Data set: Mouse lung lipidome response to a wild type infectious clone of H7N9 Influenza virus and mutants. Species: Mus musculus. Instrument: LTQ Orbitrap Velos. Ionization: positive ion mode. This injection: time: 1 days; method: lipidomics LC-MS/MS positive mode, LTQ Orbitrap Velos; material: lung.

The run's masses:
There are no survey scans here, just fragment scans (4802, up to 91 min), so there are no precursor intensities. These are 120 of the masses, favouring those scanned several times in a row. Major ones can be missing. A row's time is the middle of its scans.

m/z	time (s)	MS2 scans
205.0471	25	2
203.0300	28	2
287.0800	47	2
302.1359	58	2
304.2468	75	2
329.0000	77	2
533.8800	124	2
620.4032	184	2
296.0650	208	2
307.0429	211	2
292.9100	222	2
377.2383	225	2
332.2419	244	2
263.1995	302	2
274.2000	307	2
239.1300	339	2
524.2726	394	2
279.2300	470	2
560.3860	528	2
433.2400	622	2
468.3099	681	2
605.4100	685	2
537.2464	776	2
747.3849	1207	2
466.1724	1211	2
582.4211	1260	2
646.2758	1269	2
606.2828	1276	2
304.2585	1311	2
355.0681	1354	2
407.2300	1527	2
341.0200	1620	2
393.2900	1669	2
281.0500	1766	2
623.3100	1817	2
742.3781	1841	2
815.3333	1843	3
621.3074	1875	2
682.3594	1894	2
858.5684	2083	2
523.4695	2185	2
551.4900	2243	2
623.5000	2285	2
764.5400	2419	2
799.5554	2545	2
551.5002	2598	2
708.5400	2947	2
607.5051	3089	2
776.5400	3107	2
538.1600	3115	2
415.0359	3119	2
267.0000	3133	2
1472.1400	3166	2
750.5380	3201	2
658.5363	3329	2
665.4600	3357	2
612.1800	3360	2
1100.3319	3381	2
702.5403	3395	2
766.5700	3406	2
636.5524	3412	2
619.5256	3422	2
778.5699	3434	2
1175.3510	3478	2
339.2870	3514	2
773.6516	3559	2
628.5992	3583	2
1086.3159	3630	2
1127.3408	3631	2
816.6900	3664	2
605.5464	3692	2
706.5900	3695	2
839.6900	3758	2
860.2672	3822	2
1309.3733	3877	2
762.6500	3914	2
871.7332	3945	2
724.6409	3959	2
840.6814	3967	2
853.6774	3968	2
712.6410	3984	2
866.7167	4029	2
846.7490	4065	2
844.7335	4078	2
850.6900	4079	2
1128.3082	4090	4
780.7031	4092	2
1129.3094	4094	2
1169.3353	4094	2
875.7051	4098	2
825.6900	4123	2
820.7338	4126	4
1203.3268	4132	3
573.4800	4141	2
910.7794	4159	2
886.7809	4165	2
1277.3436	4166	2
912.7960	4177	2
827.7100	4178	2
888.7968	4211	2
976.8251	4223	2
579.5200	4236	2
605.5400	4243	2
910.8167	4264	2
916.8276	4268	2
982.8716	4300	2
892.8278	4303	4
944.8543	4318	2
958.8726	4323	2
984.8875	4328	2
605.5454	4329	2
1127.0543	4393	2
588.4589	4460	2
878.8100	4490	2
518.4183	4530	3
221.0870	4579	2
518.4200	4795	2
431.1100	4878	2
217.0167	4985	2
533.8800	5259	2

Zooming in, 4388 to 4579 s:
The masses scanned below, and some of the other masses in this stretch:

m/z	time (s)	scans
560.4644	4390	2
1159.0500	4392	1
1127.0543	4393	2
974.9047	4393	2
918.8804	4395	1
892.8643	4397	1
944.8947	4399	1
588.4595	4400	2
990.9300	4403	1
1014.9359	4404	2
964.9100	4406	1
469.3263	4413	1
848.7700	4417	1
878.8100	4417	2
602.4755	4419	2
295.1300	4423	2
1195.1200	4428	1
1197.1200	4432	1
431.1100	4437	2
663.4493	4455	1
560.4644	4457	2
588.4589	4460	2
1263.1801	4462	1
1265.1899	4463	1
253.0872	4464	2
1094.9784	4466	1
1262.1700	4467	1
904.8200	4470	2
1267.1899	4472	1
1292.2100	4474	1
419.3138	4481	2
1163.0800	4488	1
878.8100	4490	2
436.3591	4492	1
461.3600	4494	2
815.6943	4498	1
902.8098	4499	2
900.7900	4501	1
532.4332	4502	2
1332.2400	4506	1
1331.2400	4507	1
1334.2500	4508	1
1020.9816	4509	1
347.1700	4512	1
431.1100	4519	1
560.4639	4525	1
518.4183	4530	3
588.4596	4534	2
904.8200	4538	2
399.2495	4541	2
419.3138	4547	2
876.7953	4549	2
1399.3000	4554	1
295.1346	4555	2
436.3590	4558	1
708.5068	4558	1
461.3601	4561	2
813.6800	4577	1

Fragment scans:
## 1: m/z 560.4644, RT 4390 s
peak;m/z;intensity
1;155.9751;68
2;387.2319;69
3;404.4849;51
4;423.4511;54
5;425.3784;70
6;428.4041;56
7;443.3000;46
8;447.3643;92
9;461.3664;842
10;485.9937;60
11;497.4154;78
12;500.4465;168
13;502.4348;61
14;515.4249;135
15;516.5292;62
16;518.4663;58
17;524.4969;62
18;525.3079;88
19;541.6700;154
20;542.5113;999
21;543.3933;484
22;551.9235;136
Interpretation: Composition C35H62NO4+; not identified further. This scan alone may not settle the call.

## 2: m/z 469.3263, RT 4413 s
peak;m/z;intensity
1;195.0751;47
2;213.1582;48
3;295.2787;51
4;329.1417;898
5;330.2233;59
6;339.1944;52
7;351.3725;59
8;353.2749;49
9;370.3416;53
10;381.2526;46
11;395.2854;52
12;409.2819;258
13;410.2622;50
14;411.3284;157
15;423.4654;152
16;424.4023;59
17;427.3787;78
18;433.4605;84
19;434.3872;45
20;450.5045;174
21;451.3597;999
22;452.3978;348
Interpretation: Best ion formula, uncertain: C28H46NaO4+. This ion alone may not settle the call.

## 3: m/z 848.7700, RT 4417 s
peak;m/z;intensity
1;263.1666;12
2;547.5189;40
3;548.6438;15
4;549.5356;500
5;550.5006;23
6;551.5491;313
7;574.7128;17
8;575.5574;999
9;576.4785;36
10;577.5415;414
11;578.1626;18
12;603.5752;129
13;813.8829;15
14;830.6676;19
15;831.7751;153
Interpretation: Best ion formula, uncertain: C53H102NO6+. This scan alone may not settle the call.

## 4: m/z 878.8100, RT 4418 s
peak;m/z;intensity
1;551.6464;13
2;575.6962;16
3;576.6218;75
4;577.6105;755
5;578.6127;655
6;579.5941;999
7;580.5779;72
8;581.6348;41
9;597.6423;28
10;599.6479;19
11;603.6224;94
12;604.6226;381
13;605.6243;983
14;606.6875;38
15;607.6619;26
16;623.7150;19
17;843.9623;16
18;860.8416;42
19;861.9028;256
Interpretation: Best ion formula, uncertain: C55H108NO6+. This scan alone may not settle the call.

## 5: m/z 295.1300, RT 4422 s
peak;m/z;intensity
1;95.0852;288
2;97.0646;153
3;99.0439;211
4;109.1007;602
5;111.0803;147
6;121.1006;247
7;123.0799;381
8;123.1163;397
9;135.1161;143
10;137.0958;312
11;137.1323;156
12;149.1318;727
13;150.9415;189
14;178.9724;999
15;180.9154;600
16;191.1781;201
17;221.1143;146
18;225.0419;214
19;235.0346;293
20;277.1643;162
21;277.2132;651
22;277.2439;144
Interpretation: Fragments with one fitting formula: 149.1318 C11H17+, 137.1323 C10H17+, 137.0958 C9H13O+, 135.1161 C10H15+, 123.1163 C9H15+, 123.0799 C8H11O+, 121.1006 C9H13+, 111.0803 C7H11O+, 109.1007 C8H13+, 99.0439 C5H7O2+, 97.0646 C6H9O+, 95.0852 C7H11+.

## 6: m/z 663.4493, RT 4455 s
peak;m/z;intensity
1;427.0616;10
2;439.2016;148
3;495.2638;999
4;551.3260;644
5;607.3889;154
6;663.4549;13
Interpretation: Likely Tris(2,4-di-tert-butylphenyl)phosphate, CC(C)(C)c1ccc(OP(=O)(Oc2ccc(C(C)(C)C)cc2C(C)(C)C)Oc2ccc(C(C)(C)C)cc2C(C)(C)C)c(C(C)(C)C)c1 (C42H63O4P, [M+H]+).
Ranked candidates for C42H63O4P [M+H]+: 0.80 Tris(2,4-di-tert-butylphenyl)phosphate, CC(C)(C)c1ccc(OP(=O)(Oc2ccc(C(C)(C)C)cc2C(C)(C)C)Oc2ccc(C(C)(C)C)cc2C(C)(C)C)c(C(C)(C)C)c1; 0.04 tris(3,5-ditert-butylphenyl) phosphate, CC(C)(C)c1cc(OP(=O)(Oc2cc(C(C)(C)C)cc(C(C)(C)C)c2)Oc2cc(C(C)(C)C)cc(C(C)(C)C)c2)cc(C(C)(C)C)c1; 0.16 not listed
Fragment ions: 439.2016 = C26H32O4P+; 495.2638 = C30H40O4P+ loss of C12H24; 551.3260 = C34H48O4P+ loss of C8H16; 607.3889 = C38H56O4P+ loss of C4H8; 663.4549 = C42H64O4P+ (precursor)

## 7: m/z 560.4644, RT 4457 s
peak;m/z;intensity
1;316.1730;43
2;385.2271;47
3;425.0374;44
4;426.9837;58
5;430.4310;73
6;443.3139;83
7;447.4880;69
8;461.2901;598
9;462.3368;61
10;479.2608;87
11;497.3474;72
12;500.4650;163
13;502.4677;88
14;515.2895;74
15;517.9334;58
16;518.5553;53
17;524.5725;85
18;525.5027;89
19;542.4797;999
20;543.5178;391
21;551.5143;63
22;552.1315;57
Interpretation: Best ion formula, uncertain: C35H62NO4+. This scan alone may not settle the call. Some main peaks are unassigned, so the spectrum may be mixed.

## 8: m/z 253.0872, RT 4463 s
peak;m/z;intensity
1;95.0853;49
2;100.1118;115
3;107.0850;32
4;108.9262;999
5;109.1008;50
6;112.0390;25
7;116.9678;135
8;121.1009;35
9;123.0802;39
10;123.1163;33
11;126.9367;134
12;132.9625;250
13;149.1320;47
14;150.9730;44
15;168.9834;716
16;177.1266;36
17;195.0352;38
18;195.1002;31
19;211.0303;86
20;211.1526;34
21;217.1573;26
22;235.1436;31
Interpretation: Fragments with one fitting formula: 109.1008 C8H13+.

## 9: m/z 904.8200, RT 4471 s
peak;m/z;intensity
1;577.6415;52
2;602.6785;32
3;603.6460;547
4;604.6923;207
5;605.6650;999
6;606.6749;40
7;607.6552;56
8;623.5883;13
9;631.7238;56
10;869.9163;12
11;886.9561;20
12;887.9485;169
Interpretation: Composition C57H108NO6+; not identified further. What was isolated is the M+2 isotope of that ion.

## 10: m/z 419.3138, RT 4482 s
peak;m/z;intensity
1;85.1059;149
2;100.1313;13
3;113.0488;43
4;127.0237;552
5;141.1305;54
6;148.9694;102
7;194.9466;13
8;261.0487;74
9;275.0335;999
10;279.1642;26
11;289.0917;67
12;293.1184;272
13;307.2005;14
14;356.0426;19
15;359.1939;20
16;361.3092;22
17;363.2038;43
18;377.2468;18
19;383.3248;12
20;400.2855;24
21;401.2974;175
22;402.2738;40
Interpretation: Composition C26H43O4+; not identified further. This scan alone may not settle the call. Some main peaks are unassigned, so the spectrum may be mixed.

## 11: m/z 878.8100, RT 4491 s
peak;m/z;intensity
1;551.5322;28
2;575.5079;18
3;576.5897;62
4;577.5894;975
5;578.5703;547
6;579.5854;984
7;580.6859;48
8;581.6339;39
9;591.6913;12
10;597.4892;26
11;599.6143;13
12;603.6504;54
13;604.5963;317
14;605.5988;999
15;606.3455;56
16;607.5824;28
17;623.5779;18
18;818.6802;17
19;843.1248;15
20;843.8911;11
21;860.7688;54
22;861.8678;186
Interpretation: Best ion formula, uncertain: C55H108NO6+. This scan alone may not settle the call.

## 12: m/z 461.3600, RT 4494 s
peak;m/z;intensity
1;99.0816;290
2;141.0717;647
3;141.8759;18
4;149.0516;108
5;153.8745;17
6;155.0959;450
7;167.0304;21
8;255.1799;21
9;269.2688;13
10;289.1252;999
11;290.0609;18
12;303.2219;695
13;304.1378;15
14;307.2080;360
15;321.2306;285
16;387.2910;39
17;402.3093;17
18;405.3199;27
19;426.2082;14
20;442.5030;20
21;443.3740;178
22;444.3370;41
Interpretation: Composition C29H49O4+; not identified further. This scan alone may not settle the call. Some main peaks are unassigned, so the spectrum may be mixed.

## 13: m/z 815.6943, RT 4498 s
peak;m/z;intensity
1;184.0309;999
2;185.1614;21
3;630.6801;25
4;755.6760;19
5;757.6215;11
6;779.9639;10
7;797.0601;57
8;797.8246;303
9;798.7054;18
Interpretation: Probably SM 42:1;O2, C47H95N2O6P, as [M+H]+.

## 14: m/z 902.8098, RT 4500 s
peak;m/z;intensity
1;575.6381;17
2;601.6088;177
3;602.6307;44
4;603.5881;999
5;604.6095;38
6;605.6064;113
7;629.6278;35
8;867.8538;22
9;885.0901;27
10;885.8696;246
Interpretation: Composition C57H108NO6+; not identified further. This scan alone may not settle the call.

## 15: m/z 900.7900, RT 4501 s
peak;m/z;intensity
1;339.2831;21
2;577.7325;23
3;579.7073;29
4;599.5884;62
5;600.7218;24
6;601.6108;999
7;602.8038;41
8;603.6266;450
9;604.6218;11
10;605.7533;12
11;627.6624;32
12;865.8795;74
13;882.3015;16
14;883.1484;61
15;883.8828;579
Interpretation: Best ion formula, uncertain: C57H104NO6+. What was isolated is the M+2 isotope of that ion.

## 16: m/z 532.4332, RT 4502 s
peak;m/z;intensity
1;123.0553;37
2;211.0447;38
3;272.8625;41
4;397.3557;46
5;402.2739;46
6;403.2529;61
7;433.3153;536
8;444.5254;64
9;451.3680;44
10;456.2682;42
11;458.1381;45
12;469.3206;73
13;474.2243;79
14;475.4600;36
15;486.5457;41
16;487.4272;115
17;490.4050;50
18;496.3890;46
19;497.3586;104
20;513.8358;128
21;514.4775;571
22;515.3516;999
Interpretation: Best ion formula, uncertain: C33H58NO4+. This scan alone may not settle the call. Some main peaks are unassigned, so the spectrum may be mixed.

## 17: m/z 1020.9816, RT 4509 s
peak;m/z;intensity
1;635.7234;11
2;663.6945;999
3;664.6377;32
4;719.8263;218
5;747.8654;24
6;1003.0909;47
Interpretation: Best ion formula, uncertain: C65H130NO6+.

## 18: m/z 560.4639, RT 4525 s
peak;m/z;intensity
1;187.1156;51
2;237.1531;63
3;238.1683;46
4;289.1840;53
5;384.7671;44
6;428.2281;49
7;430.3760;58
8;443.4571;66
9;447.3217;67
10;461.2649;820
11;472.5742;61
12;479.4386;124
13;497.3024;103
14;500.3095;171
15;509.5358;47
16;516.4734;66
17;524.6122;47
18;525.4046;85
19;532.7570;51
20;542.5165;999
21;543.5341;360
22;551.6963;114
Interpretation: Best ion formula, uncertain: C35H62NO4+. This scan alone may not settle the call. Some main peaks are unassigned, so the spectrum may be mixed.

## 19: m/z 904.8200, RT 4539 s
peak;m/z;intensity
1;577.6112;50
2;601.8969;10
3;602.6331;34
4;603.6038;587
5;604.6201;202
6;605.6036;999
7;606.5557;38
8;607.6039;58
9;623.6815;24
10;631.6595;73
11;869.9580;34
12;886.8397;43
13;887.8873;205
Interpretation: Best ion formula, uncertain: C57H108NO6+. What was isolated is the M+2 isotope of that ion.

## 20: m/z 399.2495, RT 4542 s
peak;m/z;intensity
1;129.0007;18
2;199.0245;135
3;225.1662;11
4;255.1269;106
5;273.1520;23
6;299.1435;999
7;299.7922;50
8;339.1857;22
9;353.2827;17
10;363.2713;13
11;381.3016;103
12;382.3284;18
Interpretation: Composition C18H40O7P+; not identified further. This scan alone may not settle the call. Some main peaks are unassigned, so the spectrum may be mixed.

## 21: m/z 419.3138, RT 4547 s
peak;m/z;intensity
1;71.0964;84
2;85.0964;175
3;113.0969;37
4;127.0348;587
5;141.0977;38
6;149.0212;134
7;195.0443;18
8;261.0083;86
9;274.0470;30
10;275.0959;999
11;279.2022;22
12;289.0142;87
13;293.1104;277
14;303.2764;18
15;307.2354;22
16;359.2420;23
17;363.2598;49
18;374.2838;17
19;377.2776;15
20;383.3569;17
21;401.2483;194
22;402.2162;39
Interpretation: Composition C26H43O4+; not identified further. This scan alone may not settle the call. Some main peaks are unassigned, so the spectrum may be mixed.

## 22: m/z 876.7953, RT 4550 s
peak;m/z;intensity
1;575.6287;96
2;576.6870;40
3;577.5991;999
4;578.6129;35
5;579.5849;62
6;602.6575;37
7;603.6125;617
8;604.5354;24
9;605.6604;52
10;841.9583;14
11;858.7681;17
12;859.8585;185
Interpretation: Composition C55H106NO6+; not identified further. This scan alone may not settle the call.

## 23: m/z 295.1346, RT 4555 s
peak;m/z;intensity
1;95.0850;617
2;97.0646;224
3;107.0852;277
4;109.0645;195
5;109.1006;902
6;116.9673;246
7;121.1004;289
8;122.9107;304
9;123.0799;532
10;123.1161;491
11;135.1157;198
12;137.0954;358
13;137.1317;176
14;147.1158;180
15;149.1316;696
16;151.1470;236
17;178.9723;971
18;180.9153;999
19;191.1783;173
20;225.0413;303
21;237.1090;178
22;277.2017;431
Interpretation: Fragments with one fitting formula: 151.1470 C11H19+, 149.1316 C11H17+, 147.1158 C11H15+, 137.1317 C10H17+, 135.1157 C10H15+, 123.1161 C9H15+, 123.0799 C8H11O+, 121.1004 C9H13+, 109.1006 C8H13+, 109.0645 C7H9O+, 107.0852 C8H11+, 97.0646 C6H9O+, 95.0850 C7H11+.

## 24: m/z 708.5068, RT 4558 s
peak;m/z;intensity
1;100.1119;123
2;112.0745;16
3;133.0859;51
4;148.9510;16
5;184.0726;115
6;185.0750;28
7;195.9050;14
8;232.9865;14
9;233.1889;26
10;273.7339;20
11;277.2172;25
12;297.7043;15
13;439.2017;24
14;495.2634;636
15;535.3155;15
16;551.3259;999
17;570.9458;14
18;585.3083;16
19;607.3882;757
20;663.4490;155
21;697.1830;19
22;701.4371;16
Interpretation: Precursor loses C2H7N to 663.4490. Fragments with one fitting formula: 133.0859 C6H13O3+, 100.1119 C6H14N+.

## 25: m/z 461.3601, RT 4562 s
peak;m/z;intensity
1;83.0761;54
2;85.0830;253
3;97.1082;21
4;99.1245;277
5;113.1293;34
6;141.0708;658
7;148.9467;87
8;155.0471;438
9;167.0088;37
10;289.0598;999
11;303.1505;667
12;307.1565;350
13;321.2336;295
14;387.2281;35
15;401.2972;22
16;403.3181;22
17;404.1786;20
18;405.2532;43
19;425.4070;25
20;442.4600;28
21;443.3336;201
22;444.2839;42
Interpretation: Composition C29H49O4+; not identified further. This scan alone may not settle the call. Some main peaks are unassigned, so the spectrum may be mixed.

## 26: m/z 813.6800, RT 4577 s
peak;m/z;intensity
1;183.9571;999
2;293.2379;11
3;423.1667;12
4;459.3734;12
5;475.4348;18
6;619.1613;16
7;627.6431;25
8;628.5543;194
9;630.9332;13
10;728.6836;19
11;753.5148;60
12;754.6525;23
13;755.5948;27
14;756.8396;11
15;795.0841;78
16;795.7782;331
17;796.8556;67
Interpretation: Best ion formula, uncertain: C47H94N2O6P+. This scan alone may not settle the call.

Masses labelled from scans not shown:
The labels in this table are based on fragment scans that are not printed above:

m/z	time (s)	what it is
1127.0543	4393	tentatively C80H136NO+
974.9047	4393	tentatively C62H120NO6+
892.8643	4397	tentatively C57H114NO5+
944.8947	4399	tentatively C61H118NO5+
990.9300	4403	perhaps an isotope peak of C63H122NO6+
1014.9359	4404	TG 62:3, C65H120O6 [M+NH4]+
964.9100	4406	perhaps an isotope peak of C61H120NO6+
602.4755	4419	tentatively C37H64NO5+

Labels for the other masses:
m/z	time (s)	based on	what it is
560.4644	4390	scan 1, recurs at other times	probably C35H62NO4+ (perhaps background, or a peak's tail)
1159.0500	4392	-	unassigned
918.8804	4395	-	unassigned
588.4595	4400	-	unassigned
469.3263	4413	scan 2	tentatively C28H46NaO4+
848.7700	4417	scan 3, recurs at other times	tentatively C53H102NO6+ (perhaps background, or a peak's tail)
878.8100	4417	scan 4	tentatively C55H108NO6+
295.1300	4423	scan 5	unassigned
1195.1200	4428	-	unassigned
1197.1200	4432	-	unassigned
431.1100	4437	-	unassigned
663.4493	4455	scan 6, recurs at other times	likely Tris(2,4-di-tert-butylphenyl)phosphate, C42H63O4P [M+H]+, usually a lab contaminant (perhaps background, or a peak's tail)
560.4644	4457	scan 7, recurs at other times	tentatively C35H62NO4+ (the spectrum may be mixed) (perhaps background, or a peak's tail)
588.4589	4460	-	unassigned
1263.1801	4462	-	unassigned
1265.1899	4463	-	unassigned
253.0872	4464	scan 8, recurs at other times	unassigned (perhaps background, or a peak's tail)
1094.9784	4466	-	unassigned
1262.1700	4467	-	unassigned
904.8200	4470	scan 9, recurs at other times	perhaps an isotope peak of C57H108NO6+ (perhaps background, or a peak's tail)
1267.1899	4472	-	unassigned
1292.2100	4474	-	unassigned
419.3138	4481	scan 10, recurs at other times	probably C26H43O4+ (the spectrum may be mixed) (perhaps background, or a peak's tail)
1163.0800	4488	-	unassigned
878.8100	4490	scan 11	tentatively C55H108NO6+
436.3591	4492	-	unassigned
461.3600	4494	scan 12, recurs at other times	probably C29H49O4+ (the spectrum may be mixed) (perhaps background, or a peak's tail)
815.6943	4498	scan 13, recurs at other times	likely SM 42:1;O2, C47H95N2O6P [M+H]+ (perhaps background, or a peak's tail)
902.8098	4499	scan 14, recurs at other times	probably C57H108NO6+ (perhaps background, or a peak's tail)
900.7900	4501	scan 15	perhaps an isotope peak of C57H104NO6+
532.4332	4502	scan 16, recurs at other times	tentatively C33H58NO4+ (the spectrum may be mixed) (perhaps background, or a peak's tail)
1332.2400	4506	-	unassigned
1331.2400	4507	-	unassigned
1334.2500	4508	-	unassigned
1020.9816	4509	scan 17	tentatively C65H130NO6+
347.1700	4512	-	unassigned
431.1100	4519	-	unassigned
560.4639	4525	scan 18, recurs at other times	tentatively C35H62NO4+ (the spectrum may be mixed) (perhaps background, or a peak's tail)
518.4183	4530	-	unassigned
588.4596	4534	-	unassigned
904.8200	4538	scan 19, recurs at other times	perhaps an isotope peak of C57H108NO6+ (perhaps background, or a peak's tail)
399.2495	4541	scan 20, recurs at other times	probably C18H40O7P+ (the spectrum may be mixed) (perhaps background, or a peak's tail)
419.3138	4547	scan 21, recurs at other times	probably C26H43O4+ (the spectrum may be mixed) (perhaps background, or a peak's tail)
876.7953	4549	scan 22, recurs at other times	probably C55H106NO6+ (perhaps background, or a peak's tail)
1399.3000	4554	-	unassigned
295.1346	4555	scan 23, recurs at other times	unassigned (perhaps background, or a peak's tail)
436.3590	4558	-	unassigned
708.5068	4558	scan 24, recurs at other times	unassigned (perhaps background, or a peak's tail)
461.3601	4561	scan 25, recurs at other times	probably C29H49O4+ (the spectrum may be mixed) (perhaps background, or a peak's tail)
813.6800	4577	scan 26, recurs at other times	tentatively C47H94N2O6P+ (perhaps background, or a peak's tail)